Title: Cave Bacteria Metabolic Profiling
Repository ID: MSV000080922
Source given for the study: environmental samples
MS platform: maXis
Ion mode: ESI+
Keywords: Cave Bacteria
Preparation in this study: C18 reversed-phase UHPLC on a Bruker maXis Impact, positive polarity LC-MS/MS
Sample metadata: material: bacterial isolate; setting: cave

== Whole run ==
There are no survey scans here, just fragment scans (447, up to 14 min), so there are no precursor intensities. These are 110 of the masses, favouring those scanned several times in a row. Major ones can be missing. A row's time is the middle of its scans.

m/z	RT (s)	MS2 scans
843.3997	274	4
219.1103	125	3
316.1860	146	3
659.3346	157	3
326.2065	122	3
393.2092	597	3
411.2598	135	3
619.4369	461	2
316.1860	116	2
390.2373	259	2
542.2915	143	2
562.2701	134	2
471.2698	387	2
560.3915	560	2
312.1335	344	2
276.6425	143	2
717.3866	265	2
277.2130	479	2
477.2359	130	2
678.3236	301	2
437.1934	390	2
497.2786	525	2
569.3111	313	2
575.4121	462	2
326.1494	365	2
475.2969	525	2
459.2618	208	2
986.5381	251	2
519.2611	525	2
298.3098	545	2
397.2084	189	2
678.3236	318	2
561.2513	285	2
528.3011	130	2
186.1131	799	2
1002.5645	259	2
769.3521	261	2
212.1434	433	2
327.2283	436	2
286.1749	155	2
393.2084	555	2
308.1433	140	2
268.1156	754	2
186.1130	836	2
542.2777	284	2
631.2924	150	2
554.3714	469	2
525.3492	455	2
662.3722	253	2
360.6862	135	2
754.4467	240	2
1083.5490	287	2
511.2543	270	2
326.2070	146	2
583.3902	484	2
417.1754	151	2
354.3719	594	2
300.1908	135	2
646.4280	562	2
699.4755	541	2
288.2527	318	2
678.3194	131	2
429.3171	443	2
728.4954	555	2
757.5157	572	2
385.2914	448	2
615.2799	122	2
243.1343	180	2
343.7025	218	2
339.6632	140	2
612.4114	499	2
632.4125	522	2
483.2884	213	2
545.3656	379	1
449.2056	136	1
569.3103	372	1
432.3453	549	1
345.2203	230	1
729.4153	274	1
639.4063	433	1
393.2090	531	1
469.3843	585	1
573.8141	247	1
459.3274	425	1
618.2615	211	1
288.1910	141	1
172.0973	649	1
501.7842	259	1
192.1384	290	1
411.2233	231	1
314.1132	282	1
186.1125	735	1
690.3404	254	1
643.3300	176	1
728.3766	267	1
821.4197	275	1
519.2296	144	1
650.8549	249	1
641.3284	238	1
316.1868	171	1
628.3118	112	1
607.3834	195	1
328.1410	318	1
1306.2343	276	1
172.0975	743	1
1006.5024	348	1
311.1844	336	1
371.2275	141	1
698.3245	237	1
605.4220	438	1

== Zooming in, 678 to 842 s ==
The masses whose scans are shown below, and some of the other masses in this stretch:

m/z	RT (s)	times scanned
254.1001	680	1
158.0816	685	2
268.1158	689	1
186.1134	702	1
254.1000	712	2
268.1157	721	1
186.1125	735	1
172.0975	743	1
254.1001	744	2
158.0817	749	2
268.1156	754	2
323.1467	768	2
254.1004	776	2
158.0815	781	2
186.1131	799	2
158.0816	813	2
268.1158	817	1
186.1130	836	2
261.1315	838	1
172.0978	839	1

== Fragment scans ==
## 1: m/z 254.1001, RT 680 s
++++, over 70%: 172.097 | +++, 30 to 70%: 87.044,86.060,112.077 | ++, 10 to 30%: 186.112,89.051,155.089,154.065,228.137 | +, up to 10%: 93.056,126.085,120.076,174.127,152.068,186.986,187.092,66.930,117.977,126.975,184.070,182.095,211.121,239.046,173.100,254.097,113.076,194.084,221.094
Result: Best ion formula, uncertain: C10H17NNaO5+. Estimated probability 0.78. Class: Carboxylic acids and derivatives. A better scan would help confirm this.
Fragment ions:
- m/z 86.060 C4H8NO+
- m/z 87.044 C4H7O2+
- m/z 93.056 C3H9O3+
- m/z 112.077 C6H10NO+
- m/z 117.977 C2NO5+
- m/z 152.068 C6H11NNaO2+
- m/z 172.097 C8H14NO3+
- m/z 194.084 C10H12NO3+

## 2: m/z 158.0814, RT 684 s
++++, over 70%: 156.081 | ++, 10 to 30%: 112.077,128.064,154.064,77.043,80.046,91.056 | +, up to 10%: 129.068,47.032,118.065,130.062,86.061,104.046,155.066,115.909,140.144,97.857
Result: Best ion formula, uncertain: C7H12NO3+. A better scan would help confirm this. Some main peaks are unassigned, so the spectrum may be mixed.

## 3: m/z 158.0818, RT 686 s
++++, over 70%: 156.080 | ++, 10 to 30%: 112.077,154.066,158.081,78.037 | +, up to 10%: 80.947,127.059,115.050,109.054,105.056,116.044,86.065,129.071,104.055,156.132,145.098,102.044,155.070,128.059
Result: Best ion formula, uncertain: C7H12NO3+. Some main peaks are unassigned, so the spectrum may be mixed.

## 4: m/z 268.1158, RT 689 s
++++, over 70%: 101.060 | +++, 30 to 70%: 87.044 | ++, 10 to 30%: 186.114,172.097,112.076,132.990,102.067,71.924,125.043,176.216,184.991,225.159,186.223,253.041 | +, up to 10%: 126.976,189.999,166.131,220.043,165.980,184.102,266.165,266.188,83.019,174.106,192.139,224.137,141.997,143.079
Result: Low-mass fragments fit 87.044 C4H7O2+. Formula candidates: C13H18NO5+ 0.11.

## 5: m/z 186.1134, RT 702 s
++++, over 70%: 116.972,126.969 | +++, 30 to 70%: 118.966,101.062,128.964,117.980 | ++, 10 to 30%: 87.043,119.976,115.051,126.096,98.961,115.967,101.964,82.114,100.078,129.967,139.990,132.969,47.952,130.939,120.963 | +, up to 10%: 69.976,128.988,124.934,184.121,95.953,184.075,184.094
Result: Best ion formula, uncertain: C9H16NO3+. The call may need more than this one scan. Some main peaks are unassigned, so the spectrum may be mixed.

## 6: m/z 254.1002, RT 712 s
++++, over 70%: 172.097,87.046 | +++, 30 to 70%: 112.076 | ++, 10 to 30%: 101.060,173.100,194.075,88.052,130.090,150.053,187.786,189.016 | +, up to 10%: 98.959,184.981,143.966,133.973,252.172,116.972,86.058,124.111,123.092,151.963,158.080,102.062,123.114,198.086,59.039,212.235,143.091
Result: Tentatively 2-[acetyl(2-acetyloxyethyl)amino]ethyl acetate, CC(=O)OCCN(CCOC(C)=O)C(C)=O (C10H17NO5, [M+Na]+). A better scan would help confirm this. Estimated probability 0.59.
Fragment ions:
- m/z 87.046 C4H7O2+
- m/z 101.060 C5H9O2+
- m/z 112.076 C6H10NO+
- m/z 150.053 C6H9NNaO2+
- m/z 172.097 C8H14NO3+
Possible structures for C10H17NO5 [M+Na]+ (probability):
- 0.59 2-[acetyl(2-acetyloxyethyl)amino]ethyl acetate, CC(=O)OCCN(CCOC(C)=O)C(C)=O
- 0.41 none of these

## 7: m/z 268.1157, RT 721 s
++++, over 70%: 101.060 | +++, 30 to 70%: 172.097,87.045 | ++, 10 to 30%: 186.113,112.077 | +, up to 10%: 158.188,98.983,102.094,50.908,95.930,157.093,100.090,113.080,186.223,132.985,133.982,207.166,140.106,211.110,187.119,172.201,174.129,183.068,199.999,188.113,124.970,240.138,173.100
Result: Low-mass fragments fit 87.045 C4H7O2+. Formula candidates: C13H18NO5+ 0.20.

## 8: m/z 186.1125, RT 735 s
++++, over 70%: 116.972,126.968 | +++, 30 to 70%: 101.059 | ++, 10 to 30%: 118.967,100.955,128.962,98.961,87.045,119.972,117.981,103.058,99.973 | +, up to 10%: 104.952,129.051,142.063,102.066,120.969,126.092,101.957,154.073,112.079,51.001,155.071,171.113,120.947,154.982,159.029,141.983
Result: Best ion formula, uncertain: C9H16NO3+. The call may need more than this one scan. Some main peaks are unassigned, so the spectrum may be mixed.

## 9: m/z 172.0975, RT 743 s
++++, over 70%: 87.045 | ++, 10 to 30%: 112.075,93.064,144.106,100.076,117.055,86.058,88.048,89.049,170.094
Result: Best ion formula, uncertain: C8H14NO3+. Estimated probability 0.67.
Fragment ions:
- m/z 87.045 C4H7O2+
- m/z 100.076 C5H10NO+
- m/z 112.075 C6H10NO+
- m/z 117.055 C5H9O3+

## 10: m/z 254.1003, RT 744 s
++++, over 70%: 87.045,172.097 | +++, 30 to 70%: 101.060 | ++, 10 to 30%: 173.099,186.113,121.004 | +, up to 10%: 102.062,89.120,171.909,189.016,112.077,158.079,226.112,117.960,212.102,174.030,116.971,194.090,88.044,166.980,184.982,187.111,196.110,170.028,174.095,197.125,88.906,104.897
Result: Tentatively 2-[acetyl(2-acetyloxyethyl)amino]ethyl acetate, CC(=O)OCCN(CCOC(C)=O)C(C)=O (C10H17NO5, [M+Na]+). Estimated probability 0.58.
Fragment ions:
- m/z 87.045 C4H7O2+
- m/z 101.060 C5H9O2+
- m/z 112.077 C6H10NO+
- m/z 158.079 C5H13NNaO3+
- m/z 172.097 C8H14NO3+
- m/z 186.113 C9H16NO3+
Possible structures for C10H17NO5 [M+Na]+ (probability):
- 0.58 2-[acetyl(2-acetyloxyethyl)amino]ethyl acetate, CC(=O)OCCN(CCOC(C)=O)C(C)=O
- 0.42 none of these

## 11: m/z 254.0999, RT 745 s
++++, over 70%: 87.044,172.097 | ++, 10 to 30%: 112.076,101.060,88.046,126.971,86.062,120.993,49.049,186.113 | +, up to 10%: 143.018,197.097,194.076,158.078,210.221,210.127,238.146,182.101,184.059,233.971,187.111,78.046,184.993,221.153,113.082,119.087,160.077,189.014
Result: Tentatively 2-[acetyl(2-acetyloxyethyl)amino]ethyl acetate, CC(=O)OCCN(CCOC(C)=O)C(C)=O (C10H17NO5, [M+Na]+). A better scan would help confirm this. Estimated probability 0.59.
Fragment ions:
- m/z 87.044 C4H7O2+
- m/z 101.060 C5H9O2+
- m/z 112.076 C6H10NO+
- m/z 119.087 C9H11+
- m/z 158.078 C5H13NNaO3+
- m/z 160.077 C10H10NO+
- m/z 172.097 C8H14NO3+
- m/z 182.101 C6H16NO5+
- m/z 186.113 C9H16NO3+
Possible structures for C10H17NO5 [M+Na]+ (probability):
- 0.59 2-[acetyl(2-acetyloxyethyl)amino]ethyl acetate, CC(=O)OCCN(CCOC(C)=O)C(C)=O
- 0.41 none of these

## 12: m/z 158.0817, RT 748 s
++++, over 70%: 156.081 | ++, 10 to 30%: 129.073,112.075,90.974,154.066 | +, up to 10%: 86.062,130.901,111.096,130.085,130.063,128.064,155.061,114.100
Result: Best ion formula, uncertain: C7H12NO3+. A better scan would help confirm this. Some main peaks are unassigned, so the spectrum may be mixed.

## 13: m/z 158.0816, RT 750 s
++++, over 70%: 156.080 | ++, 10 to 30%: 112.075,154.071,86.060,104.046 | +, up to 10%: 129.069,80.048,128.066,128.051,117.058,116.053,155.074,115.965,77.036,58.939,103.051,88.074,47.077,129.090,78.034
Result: Best ion formula, uncertain: C7H12NO3+. Some main peaks are unassigned, so the spectrum may be mixed.

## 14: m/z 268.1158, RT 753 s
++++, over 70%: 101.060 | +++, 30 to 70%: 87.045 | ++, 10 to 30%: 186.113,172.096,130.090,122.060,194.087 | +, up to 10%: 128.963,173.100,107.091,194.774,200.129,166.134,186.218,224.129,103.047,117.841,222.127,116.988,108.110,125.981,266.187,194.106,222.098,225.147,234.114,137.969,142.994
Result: Losses from the precursor: C6H10O4 to 122.060. Low-mass fragments fit 87.045 C4H7O2+. Formula candidates: C13H18NO5+ 0.17.

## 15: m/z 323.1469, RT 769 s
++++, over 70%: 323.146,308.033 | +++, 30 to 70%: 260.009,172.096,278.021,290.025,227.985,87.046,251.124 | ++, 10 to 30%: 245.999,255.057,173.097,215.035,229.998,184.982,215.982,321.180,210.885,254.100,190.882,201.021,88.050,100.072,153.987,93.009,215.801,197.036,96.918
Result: Low-mass fragments fit 87.046 C4H7O2+.

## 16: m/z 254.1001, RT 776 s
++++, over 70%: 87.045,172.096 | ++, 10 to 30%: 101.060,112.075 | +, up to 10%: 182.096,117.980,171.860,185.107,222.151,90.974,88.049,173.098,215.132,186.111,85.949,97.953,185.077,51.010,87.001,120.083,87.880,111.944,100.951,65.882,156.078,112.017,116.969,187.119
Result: Tentatively 2-[acetyl(2-acetyloxyethyl)amino]ethyl acetate, CC(=O)OCCN(CCOC(C)=O)C(C)=O (C10H17NO5, [M+Na]+). A better scan would help confirm this. Estimated probability 0.59.
Fragment ions:
- m/z 87.045 C4H7O2+
- m/z 101.060 C5H9O2+
- m/z 112.075 C6H10NO+
- m/z 185.077 C7H14NaO4+
Possible structures for C10H17NO5 [M+Na]+ (probability):
- 0.59 2-[acetyl(2-acetyloxyethyl)amino]ethyl acetate, CC(=O)OCCN(CCOC(C)=O)C(C)=O
- 0.41 none of these

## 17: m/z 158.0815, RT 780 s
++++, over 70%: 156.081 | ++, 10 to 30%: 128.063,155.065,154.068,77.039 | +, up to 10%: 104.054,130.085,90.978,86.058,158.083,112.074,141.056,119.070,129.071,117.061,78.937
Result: Ion formula C7H12NO3+; adduct and structure open. A better scan would help confirm this. Some main peaks are unassigned, so the spectrum may be mixed.

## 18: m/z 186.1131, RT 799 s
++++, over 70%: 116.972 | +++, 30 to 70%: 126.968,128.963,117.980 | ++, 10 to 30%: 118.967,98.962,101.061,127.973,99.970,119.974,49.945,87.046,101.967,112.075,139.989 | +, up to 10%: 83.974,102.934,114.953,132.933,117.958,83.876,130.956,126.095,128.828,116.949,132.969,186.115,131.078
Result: Best ion formula, uncertain: C9H16NO3+. The call may need more than this one scan. Some main peaks are unassigned, so the spectrum may be mixed.

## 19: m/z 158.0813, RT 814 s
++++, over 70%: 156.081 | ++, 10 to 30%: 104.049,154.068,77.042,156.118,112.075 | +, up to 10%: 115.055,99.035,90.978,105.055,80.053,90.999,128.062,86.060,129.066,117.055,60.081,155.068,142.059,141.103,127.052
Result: Best ion formula, uncertain: C7H12NO3+. Some main peaks are unassigned, so the spectrum may be mixed.

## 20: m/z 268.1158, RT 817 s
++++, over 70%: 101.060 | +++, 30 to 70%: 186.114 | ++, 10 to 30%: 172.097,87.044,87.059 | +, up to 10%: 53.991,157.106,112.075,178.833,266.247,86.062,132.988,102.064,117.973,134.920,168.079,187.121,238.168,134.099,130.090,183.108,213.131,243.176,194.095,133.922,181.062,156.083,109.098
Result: Low-mass fragments fit 87.044 C4H7O2+, 86.062 C4H8NO+. Formula candidates: C13H18NO5+ 0.20; C11H17F3NO3+ 0.10.

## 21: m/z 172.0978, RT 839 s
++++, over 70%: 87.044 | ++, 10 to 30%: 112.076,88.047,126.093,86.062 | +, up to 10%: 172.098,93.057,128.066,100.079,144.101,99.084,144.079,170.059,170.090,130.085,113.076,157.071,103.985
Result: Best ion formula, uncertain: C8H14NO3+. Estimated probability 0.67.
Fragment ions:
- m/z 87.044 C4H7O2+
- m/z 112.076 C6H10NO+
- m/z 126.093 C7H12NO+
- m/z 130.085 C6H12NO2+
- m/z 144.101 C7H14NO2+
- m/z 172.098 C8H14NO3+ (precursor)

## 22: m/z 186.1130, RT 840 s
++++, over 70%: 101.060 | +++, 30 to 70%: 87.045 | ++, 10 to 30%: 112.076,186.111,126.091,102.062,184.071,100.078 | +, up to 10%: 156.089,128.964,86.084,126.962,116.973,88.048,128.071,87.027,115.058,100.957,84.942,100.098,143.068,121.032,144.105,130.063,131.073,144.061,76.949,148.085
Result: Ion C9H16NO3+, likely [M+H]+ of C9H15NO3; structure open. Estimated probability 0.82.
Fragment ions:
- m/z 87.045 C4H7O2+
- m/z 101.060 C5H9O2+
- m/z 112.076 C6H10NO+
- m/z 126.091 C7H12NO+
- m/z 128.071 C6H10NO2+
- m/z 186.111 C9H16NO3+ (precursor)

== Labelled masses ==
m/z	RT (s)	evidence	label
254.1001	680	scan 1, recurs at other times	tentatively C10H17NNaO5+ (perhaps background, or a peak's tail)
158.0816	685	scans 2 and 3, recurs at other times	tentatively C7H12NO3+ (the spectrum may be mixed) (perhaps background, or a peak's tail)
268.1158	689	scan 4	unlabelled
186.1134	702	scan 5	tentatively C9H16NO3+ (the spectrum may be mixed)
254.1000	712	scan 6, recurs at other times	tentatively 2-[acetyl(2-acetyloxyethyl)amino]ethyl acetate, C10H17NO5 [M+Na]+, usually a lab contaminant (perhaps background, or a peak's tail)
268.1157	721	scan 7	unlabelled
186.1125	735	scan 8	tentatively C9H16NO3+ (the spectrum may be mixed)
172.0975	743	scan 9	tentatively C8H14NO3+
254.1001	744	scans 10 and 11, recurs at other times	tentatively 2-[acetyl(2-acetyloxyethyl)amino]ethyl acetate, C10H17NO5 [M+Na]+, usually a lab contaminant (perhaps background, or a peak's tail)
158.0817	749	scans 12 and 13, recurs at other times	tentatively C7H12NO3+ (the spectrum may be mixed) (perhaps background, or a peak's tail)
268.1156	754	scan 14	unlabelled
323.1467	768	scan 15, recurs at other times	unlabelled (perhaps background, or a peak's tail)
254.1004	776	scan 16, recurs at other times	tentatively 2-[acetyl(2-acetyloxyethyl)amino]ethyl acetate, C10H17NO5 [M+Na]+, usually a lab contaminant (perhaps background, or a peak's tail)
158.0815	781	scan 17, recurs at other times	probably C7H12NO3+ (the spectrum may be mixed) (perhaps background, or a peak's tail)
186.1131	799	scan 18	tentatively C9H16NO3+ (the spectrum may be mixed)
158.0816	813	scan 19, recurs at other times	tentatively C7H12NO3+ (the spectrum may be mixed) (perhaps background, or a peak's tail)
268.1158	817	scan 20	unlabelled
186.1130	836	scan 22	probably C9H15NO3 [M+H]+
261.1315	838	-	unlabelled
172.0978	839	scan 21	tentatively C8H14NO3+